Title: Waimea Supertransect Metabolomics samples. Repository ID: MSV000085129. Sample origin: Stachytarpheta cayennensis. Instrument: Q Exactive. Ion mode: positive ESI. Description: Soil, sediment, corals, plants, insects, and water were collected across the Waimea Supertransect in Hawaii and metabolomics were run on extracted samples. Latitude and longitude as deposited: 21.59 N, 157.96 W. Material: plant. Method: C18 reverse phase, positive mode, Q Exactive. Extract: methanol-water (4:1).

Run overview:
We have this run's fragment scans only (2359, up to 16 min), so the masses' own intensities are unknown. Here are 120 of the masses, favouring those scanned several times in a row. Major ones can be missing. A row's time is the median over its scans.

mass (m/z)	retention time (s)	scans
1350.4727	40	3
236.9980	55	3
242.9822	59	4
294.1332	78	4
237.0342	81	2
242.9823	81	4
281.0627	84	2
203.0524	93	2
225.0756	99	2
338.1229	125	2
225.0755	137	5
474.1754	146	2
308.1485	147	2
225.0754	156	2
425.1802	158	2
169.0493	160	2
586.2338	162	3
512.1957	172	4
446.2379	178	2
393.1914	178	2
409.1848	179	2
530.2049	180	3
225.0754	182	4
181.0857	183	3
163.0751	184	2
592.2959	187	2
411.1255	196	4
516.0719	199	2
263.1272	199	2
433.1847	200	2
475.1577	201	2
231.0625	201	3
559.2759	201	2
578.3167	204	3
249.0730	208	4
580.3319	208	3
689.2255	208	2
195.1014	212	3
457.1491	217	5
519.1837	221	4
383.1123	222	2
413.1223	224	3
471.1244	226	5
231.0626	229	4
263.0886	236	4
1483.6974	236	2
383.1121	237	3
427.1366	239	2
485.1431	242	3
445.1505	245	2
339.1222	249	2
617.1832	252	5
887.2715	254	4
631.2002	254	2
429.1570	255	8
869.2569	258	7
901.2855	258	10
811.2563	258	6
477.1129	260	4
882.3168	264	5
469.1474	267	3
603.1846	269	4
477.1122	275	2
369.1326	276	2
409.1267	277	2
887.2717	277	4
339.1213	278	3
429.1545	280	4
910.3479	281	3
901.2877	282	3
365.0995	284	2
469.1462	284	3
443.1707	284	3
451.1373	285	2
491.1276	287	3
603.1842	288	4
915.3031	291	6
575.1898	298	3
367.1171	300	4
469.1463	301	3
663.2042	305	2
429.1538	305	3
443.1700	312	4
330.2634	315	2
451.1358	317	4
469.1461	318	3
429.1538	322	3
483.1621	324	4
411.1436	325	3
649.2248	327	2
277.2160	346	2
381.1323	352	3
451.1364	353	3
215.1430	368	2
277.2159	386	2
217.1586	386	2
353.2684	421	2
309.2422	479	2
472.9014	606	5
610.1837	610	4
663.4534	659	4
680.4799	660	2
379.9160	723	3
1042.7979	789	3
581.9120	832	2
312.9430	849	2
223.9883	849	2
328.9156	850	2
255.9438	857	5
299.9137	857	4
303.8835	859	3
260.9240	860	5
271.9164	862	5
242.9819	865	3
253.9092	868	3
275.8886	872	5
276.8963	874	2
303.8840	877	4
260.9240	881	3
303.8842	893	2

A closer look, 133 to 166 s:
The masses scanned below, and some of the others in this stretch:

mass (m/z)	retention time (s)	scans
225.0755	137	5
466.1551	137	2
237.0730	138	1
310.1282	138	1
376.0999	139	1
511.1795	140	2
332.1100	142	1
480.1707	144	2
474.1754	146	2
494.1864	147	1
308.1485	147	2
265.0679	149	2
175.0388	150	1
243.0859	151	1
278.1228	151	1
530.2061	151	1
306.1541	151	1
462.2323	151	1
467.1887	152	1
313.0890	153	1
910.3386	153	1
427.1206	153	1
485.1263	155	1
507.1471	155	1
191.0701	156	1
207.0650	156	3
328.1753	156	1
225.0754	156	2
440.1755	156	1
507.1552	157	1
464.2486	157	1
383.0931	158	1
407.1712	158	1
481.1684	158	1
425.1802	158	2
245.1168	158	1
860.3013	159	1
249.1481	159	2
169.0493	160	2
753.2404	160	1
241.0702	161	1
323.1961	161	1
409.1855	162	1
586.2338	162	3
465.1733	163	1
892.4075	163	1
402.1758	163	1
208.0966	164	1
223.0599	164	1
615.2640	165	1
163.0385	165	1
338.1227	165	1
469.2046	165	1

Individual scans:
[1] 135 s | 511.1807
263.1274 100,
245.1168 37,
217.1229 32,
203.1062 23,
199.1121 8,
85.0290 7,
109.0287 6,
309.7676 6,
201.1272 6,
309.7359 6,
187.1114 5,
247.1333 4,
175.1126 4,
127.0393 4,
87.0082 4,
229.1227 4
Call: C24H31O12+; most likely C24H30O12 as [M+H]+. No structure assigned. Estimated probability 0.80.
Peaks: 263.1274: C15H19O4+; 247.1333: C15H19O3+; 245.1168: C15H17O3+; 229.1227: C15H17O2+; 217.1229: C14H17O2+; 203.1062: C13H15O2+; 201.1272: C14H17O+; 199.1121: C14H15O+; 187.1114: C13H15O+; 175.1126: C12H15O+; 127.0393: C6H7O3+; 109.0287: C6H5O2+; 87.0082: C3H3O3+; 85.0290: C4H5O2+

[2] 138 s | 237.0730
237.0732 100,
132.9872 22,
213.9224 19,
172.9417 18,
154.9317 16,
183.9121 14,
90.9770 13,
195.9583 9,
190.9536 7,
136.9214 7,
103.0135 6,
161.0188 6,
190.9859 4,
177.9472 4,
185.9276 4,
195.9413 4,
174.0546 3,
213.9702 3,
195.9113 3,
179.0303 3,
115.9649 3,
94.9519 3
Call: Likely inorganic or metal-containing ion. Estimated probability 0.80.

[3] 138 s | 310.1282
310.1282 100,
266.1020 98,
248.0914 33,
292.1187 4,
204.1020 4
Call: Ion formula C15H20NO6+; adduct and structure open. Estimated probability 0.96.
Chance of each structure for C15H19NO6 [M+H]+: methyl 2-amino-3,4-bis(1,3-dioxolan-2-yl)-6-methylbenzoate, COC(=O)c1c(C)cc(C2OCCO2)c(C2OCCO2)c1N, p=0.09; CCC1(O)c2cc3n(c(=O)c2COC1O)CCC31OCCO1, p=0.03; none of these, p=0.88
Peaks: 310.1282: C15H20NO6+ (precursor); 292.1187: C15H18NO5+ loss of H2O; 266.1020: C13H16NO5+ loss of C2H4O; 248.0914: C13H14NO4+ loss of C2H6O2; 204.1020: C12H14NO2+

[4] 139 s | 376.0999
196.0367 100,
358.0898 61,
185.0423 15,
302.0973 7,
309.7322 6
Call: Best ion formula, uncertain: C16H19NNaO8+. Estimated probability 0.60.
Chance of each structure for C16H19NO8 [M+Na]+: O=C(O)C(O)c1cn(C2OC(CO)C(O)C(O)C2O)c2ccccc12 (in silico), p=0.16; none of these, p=0.84
Peaks: 358.0898: C16H17NNaO7+ loss of H2O; 196.0367: C10H7NNaO2+; 185.0423: C6H10NaO5+

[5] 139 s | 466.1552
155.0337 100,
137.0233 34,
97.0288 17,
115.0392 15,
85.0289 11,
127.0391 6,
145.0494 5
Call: Ion formula C18H28NO13+; adduct and structure open. Estimated probability 1.00.
Peaks: 155.0337: C7H7O4+; 145.0494: C6H9O4+; 137.0233: C7H5O3+; 127.0391: C6H7O3+; 115.0392: C5H7O3+; 97.0288: C5H5O2+; 85.0289: C4H5O2+

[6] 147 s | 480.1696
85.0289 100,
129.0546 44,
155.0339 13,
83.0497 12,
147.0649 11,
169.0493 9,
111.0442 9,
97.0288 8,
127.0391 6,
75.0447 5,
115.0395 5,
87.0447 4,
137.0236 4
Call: C19H30NO13+; most likely C19H26O13 as [M+NH4]+. No structure assigned. Estimated probability 1.00. Class: Organooxygen compounds.
Peaks: 169.0493: C8H9O4+; 155.0339: C7H7O4+; 147.0649: C6H11O4+; 137.0236: C7H5O3+; 129.0546: C6H9O3+; 127.0391: C6H7O3+; 115.0395: C5H7O3+; 111.0442: C6H7O2+; 97.0288: C5H5O2+; 87.0447: C4H7O2+; 85.0289: C4H5O2+; 83.0497: C5H7O+; 75.0447: C3H7O2+

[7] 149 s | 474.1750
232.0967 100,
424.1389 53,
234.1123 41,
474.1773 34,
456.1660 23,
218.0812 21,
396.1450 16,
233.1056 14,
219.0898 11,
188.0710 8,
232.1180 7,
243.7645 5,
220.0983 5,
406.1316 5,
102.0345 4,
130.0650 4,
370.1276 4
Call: Best ion formula, uncertain: C24H28NO9+. Estimated probability 0.53.
Peaks: 474.1773: C24H28NO9+ (precursor); 456.1660: C24H26NO8+ loss of H2O; 424.1389: C23H22NO7+; 396.1450: C22H22NO6+ loss of C2H6O3; 370.1276: C20H20NO6+; 234.1123: C13H16NO3+; 233.1056: C13H15NO3+•; 232.1180: C10H18NO5+; 232.0967: C13H14NO3+; 219.0898: C12H13NO3+•; 218.0812: C12H12NO3+; 188.0710: C11H10NO2+; 130.0650: C9H8N+; 102.0345: C7H4N+

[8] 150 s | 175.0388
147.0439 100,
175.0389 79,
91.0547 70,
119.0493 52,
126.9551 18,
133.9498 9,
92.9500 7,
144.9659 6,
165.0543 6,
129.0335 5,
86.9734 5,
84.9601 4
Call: Ion formula C10H7O3+; adduct and structure open. A better scan would help confirm this. Estimated probability 0.98.
Peaks: 175.0389: C10H7O3+ (precursor); 147.0439: C9H7O2+ loss of CO; 129.0335: C9H5O+ loss of CH2O2; 119.0493: C8H7O+ loss of C2O2; 91.0547: C7H7+ loss of C3O3

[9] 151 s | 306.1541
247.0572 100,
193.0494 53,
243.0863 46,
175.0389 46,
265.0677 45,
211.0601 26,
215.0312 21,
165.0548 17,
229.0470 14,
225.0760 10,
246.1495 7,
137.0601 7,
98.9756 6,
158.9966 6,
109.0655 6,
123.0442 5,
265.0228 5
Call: C13H24NO7+; most likely C13H20O7 as [M+NH4]+. No structure assigned. Estimated probability 0.85.
Peaks: 243.0863: C11H15O6+; 225.0760: C11H13O5+; 211.0601: C10H11O5+; 193.0494: C10H9O4+; 175.0389: C10H7O3+; 165.0548: C9H9O3+; 137.0601: C8H9O2+; 123.0442: C7H7O2+; 109.0655: C7H9O+

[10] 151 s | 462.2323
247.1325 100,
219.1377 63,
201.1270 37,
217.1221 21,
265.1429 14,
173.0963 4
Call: C21H36NO10+; most likely C21H32O10 as [M+NH4]+. No structure assigned. Estimated probability 0.99.
Peaks: 265.1429: C15H21O4+; 247.1325: C15H19O3+; 219.1377: C14H19O2+; 217.1221: C14H17O2+; 201.1270: C14H17O+; 173.0963: C12H13O+

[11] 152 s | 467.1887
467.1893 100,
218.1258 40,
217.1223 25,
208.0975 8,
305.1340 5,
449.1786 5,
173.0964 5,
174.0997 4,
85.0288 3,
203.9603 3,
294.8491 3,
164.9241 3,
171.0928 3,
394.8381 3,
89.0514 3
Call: Appears at about the same time as scan 10, and together they fit one molecule, C21H32O10, as [M+NH4]+ there and [M+Na]+ here. The ion is then C21H32NaO10+.

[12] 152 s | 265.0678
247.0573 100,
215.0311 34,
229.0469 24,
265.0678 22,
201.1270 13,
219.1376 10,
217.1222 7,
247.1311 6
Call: C11H14NaO6+; most likely C11H14O6 as [M+Na]+. No structure assigned. Estimated probability 0.97.
Chance of each structure for C11H14O6 [M+Na]+: COC(=O)C1=COC(O)C2C(C)=CC(O)C12O, p=0.08; COC(=O)C1=COC(O)C2C(CO)=CCC12O (in silico), p=0.04; none of these, p=0.88
Peaks: 265.0678: C11H14NaO6+ (precursor); 247.0573: C11H12NaO5+ loss of H2O

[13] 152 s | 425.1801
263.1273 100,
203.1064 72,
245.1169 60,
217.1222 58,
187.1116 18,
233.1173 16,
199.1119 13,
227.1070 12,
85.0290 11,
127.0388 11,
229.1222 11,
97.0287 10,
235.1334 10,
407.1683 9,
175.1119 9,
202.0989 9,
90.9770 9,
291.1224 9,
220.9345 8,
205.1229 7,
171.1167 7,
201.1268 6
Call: Ion formula C21H29O9+; adduct and structure open. Estimated probability 1.00.
Peaks: 291.1224: C16H19O5+; 263.1273: C15H19O4+; 245.1169: C15H17O3+; 235.1334: C14H19O3+; 233.1173: C14H17O3+; 229.1222: C15H17O2+; 227.1070: C15H15O2+; 217.1222: C14H17O2+; 205.1229: C13H17O2+; 203.1064: C13H15O2+; 201.1268: C14H17O+; 199.1119: C14H15O+; 187.1116: C13H15O+; 175.1119: C12H15O+; 171.1167: C13H15+; 127.0388: C6H7O3+; 97.0287: C5H5O2+; 85.0290: C4H5O2+

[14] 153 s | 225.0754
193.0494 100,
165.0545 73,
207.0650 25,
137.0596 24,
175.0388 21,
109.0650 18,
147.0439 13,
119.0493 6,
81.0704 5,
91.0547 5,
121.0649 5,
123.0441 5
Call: Ion formula C11H13O5+; adduct and structure open. Estimated probability 1.00.
Peaks: 207.0650: C11H11O4+ loss of H2O; 193.0494: C10H9O4+ loss of CH4O; 175.0388: C10H7O3+; 165.0545: C9H9O3+ loss of C2H4O2; 147.0439: C9H7O2+ loss of C2H6O3; 137.0596: C8H9O2+ loss of C3H4O3; 123.0441: C7H7O2+; 121.0649: C8H9O+; 119.0493: C8H7O+; 109.0650: C7H9O+; 91.0547: C7H7+; 81.0704: C6H9+

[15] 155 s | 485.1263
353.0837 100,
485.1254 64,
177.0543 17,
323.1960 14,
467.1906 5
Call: Best ion formula, uncertain: C19H26NaO13+. Estimated probability 0.84.
Peaks: 485.1254: C19H26NaO13+ (precursor); 353.0837: C14H18NaO9+; 177.0543: C10H9O3+

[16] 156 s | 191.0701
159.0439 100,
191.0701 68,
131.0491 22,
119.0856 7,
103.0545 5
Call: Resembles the [M+H-H2O]+ spectrum of Sinapyl alcohol (COc1cc(C=CCO)cc(OC)c1O, m/z 193.0859); the precursor differs by -H2. (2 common, 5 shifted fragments) That gives C11H11O3+. The link is tentative.
Peaks: 191.0701: C11H11O3+ (precursor); 159.0439: C10H7O2+ loss of CH4O; 131.0491: C9H7O+ loss of C2H4O2; 119.0856: C9H11+ loss of C2O3; 103.0545: C8H7+ loss of C3H4O3

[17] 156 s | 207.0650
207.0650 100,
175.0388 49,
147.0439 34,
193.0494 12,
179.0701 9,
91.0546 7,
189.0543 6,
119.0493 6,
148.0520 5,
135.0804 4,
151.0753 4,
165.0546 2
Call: Ion formula C11H11O4+; adduct and structure open. Estimated probability 1.00.
Peaks: 207.0650: C11H11O4+ (precursor); 193.0494: C10H9O4+ loss of CH2; 189.0543: C11H9O3+ loss of H2O; 179.0701: C10H11O3+ loss of CO; 175.0388: C10H7O3+ loss of CH4O; 165.0546: C9H9O3+ loss of C2H2O; 151.0753: C9H11O2+ loss of C2O2; 147.0439: C9H7O2+ loss of C2H4O2; 135.0804: C9H11O+ loss of C2O3; 119.0493: C8H7O+ loss of C3H4O3; 91.0546: C7H7+

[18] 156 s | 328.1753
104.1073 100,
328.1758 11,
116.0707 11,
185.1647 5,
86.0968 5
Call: Best ion formula, uncertain: C16H26NO6+. This ion alone may not settle the call. Estimated probability 0.55.
Peaks: 328.1758: C16H26NO6+ (precursor); 116.0707: C5H10NO2+; 104.1073: C5H14NO+; 86.0968: C5H12N+

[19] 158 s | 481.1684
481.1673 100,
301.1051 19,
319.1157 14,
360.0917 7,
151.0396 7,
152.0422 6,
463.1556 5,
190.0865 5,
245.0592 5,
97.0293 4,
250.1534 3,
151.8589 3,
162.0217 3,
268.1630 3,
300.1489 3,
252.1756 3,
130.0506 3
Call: C21H30NaO11+; most likely C21H30O11 as [M+Na]+. No structure assigned. A better scan would help confirm this. Estimated probability 0.89.
Peaks: 481.1673: C21H30NaO11+ (precursor); 319.1157: C15H20NaO6+; 301.1051: C15H18NaO5+; 245.0592: C17H9O2+; 151.0396: C8H7O3+; 97.0293: C5H5O2+

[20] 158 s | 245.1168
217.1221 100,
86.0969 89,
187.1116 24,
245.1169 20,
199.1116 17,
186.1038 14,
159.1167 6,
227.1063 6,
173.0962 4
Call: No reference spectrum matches. Formula: undetermined. Neutral losses: CO to 217.1221, CH2O2 to 199.1116. Small ions: 159.1167 C12H15+, 86.0969 C5H12N+.

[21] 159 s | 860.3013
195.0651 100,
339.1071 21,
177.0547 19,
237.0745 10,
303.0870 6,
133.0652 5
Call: Best ion formula, uncertain: C34H54NO24+. Estimated probability 0.64.
Chance of each structure for C34H50O24 [M+NH4]+: C=CC1C2=CCOC(=O)C2=COC1OC1OC(COC2OC(COC3OC(COC4OC(CO)C(O)C(O)C4O)C(O)C(O)C3O)C(O)C(O)C2O)C(O)C(O)C1O, p=0.18; none of these, p=0.82
Peaks: 339.1071: C16H19O8+; 303.0870: C16H15O6+; 195.0651: C10H11O4+; 177.0547: C10H9O3+; 133.0652: C9H9O+

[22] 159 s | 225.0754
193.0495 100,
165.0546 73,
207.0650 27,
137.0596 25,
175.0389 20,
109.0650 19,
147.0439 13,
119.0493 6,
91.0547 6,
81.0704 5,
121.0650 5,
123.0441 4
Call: Ion formula C11H13O5+; adduct and structure open. Estimated probability 1.00.
Peaks: 207.0650: C11H11O4+ loss of H2O; 193.0495: C10H9O4+ loss of CH4O; 175.0389: C10H7O3+; 165.0546: C9H9O3+ loss of C2H4O2; 147.0439: C9H7O2+ loss of C2H6O3; 137.0596: C8H9O2+ loss of C3H4O3; 123.0441: C7H7O2+; 121.0650: C8H9O+; 119.0493: C8H7O+; 109.0650: C7H9O+; 91.0547: C7H7+; 81.0704: C6H9+

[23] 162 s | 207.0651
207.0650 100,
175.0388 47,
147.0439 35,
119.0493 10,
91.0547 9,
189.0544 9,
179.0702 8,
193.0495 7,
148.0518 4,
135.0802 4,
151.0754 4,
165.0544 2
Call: Ion formula C11H11O4+; adduct and structure open. Estimated probability 1.00.
Peaks: 207.0650: C11H11O4+ (precursor); 193.0495: C10H9O4+ loss of CH2; 189.0544: C11H9O3+ loss of H2O; 179.0702: C10H11O3+ loss of CO; 175.0388: C10H7O3+ loss of CH4O; 165.0544: C9H9O3+ loss of C2H2O; 151.0754: C9H11O2+ loss of C2O2; 147.0439: C9H7O2+ loss of C2H4O2; 135.0802: C9H11O+ loss of C2O3; 119.0493: C8H7O+ loss of C3H4O3; 91.0547: C7H7+

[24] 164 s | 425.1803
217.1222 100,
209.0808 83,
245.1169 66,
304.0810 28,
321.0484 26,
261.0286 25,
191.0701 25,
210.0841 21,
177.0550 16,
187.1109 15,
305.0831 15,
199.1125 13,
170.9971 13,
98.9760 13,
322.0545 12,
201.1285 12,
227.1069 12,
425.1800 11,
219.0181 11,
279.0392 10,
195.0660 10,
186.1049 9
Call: Ion formula C21H29O9+; adduct and structure open. Estimated probability 0.95.
Peaks: 425.1800: C21H29O9+ (precursor); 245.1169: C15H17O3+; 227.1069: C15H15O2+; 217.1222: C14H17O2+; 209.0808: C11H13O4+; 201.1285: C14H17O+; 199.1125: C14H15O+; 195.0660: C10H11O4+; 191.0701: C11H11O3+; 187.1109: C13H15O+; 177.0550: C10H9O3+

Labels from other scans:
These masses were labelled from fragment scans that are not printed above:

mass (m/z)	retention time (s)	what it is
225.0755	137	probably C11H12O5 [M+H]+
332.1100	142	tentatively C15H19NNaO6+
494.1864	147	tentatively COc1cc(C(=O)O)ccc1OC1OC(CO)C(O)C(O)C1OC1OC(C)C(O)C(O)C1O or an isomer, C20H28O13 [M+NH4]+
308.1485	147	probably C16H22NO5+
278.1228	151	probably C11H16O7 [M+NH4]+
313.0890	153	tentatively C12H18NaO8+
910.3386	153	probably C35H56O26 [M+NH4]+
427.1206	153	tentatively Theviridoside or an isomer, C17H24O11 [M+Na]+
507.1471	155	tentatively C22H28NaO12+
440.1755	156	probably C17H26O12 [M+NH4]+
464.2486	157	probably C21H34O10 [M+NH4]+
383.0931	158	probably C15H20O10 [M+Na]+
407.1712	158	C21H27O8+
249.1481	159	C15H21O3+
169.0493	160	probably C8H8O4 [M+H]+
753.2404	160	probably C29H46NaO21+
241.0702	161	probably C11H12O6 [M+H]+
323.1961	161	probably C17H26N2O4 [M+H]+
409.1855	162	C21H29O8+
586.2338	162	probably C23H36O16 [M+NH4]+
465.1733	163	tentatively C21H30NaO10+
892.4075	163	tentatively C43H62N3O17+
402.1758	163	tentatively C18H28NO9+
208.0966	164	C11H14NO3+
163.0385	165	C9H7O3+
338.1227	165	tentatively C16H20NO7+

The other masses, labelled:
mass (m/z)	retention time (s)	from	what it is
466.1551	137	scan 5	C18H28NO13+
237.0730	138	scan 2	probably an inorganic or metal-containing ion
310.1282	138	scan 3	C15H20NO6+
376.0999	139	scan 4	tentatively C16H19NNaO8+
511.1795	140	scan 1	probably C24H30O12 [M+H]+
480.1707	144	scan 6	probably C19H26O13 [M+NH4]+
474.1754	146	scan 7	tentatively C24H28NO9+
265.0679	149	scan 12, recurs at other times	probably C11H14O6 [M+Na]+ (perhaps background, or a peak's tail)
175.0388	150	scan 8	probably C10H7O3+
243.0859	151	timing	probably [M+H-H2O]+ of the molecule that gives 278.1228 (C11H16O7)
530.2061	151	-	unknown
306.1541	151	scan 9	probably C13H20O7 [M+NH4]+
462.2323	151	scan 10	probably C21H32O10 [M+NH4]+
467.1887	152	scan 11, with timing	probably [M+Na]+ of the molecule that gives 462.2323 (C21H32O10)
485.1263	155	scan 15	tentatively C19H26NaO13+
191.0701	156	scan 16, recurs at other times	C11H11O3+ (perhaps background, or a peak's tail)
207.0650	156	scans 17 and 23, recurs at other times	C11H11O4+ (perhaps background, or a peak's tail)
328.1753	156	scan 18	tentatively C16H26NO6+
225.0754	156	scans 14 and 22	C11H13O5+
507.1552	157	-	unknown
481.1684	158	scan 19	probably C21H30O11 [M+Na]+
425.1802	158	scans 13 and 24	C21H29O9+
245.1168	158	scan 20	unknown
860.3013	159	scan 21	tentatively C34H54NO24+
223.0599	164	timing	probably [M+H-H2O]+ of the molecule that gives 241.0702 (C11H12O6)
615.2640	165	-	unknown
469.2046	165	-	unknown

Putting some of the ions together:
- At 151 s, 2 masses probably come from one molecule, C11H16O7: 278.1228 [M+NH4]+ and 243.0859 [M+H-H2O]+.
- At 151 s, 2 masses probably come from one molecule, C21H32O10: 462.2323 [M+NH4]+ and 467.1887 [M+Na]+.
- At 161 s, 2 masses probably come from one molecule, C11H12O6: 241.0702 [M+H]+ and 223.0599 [M+H-H2O]+.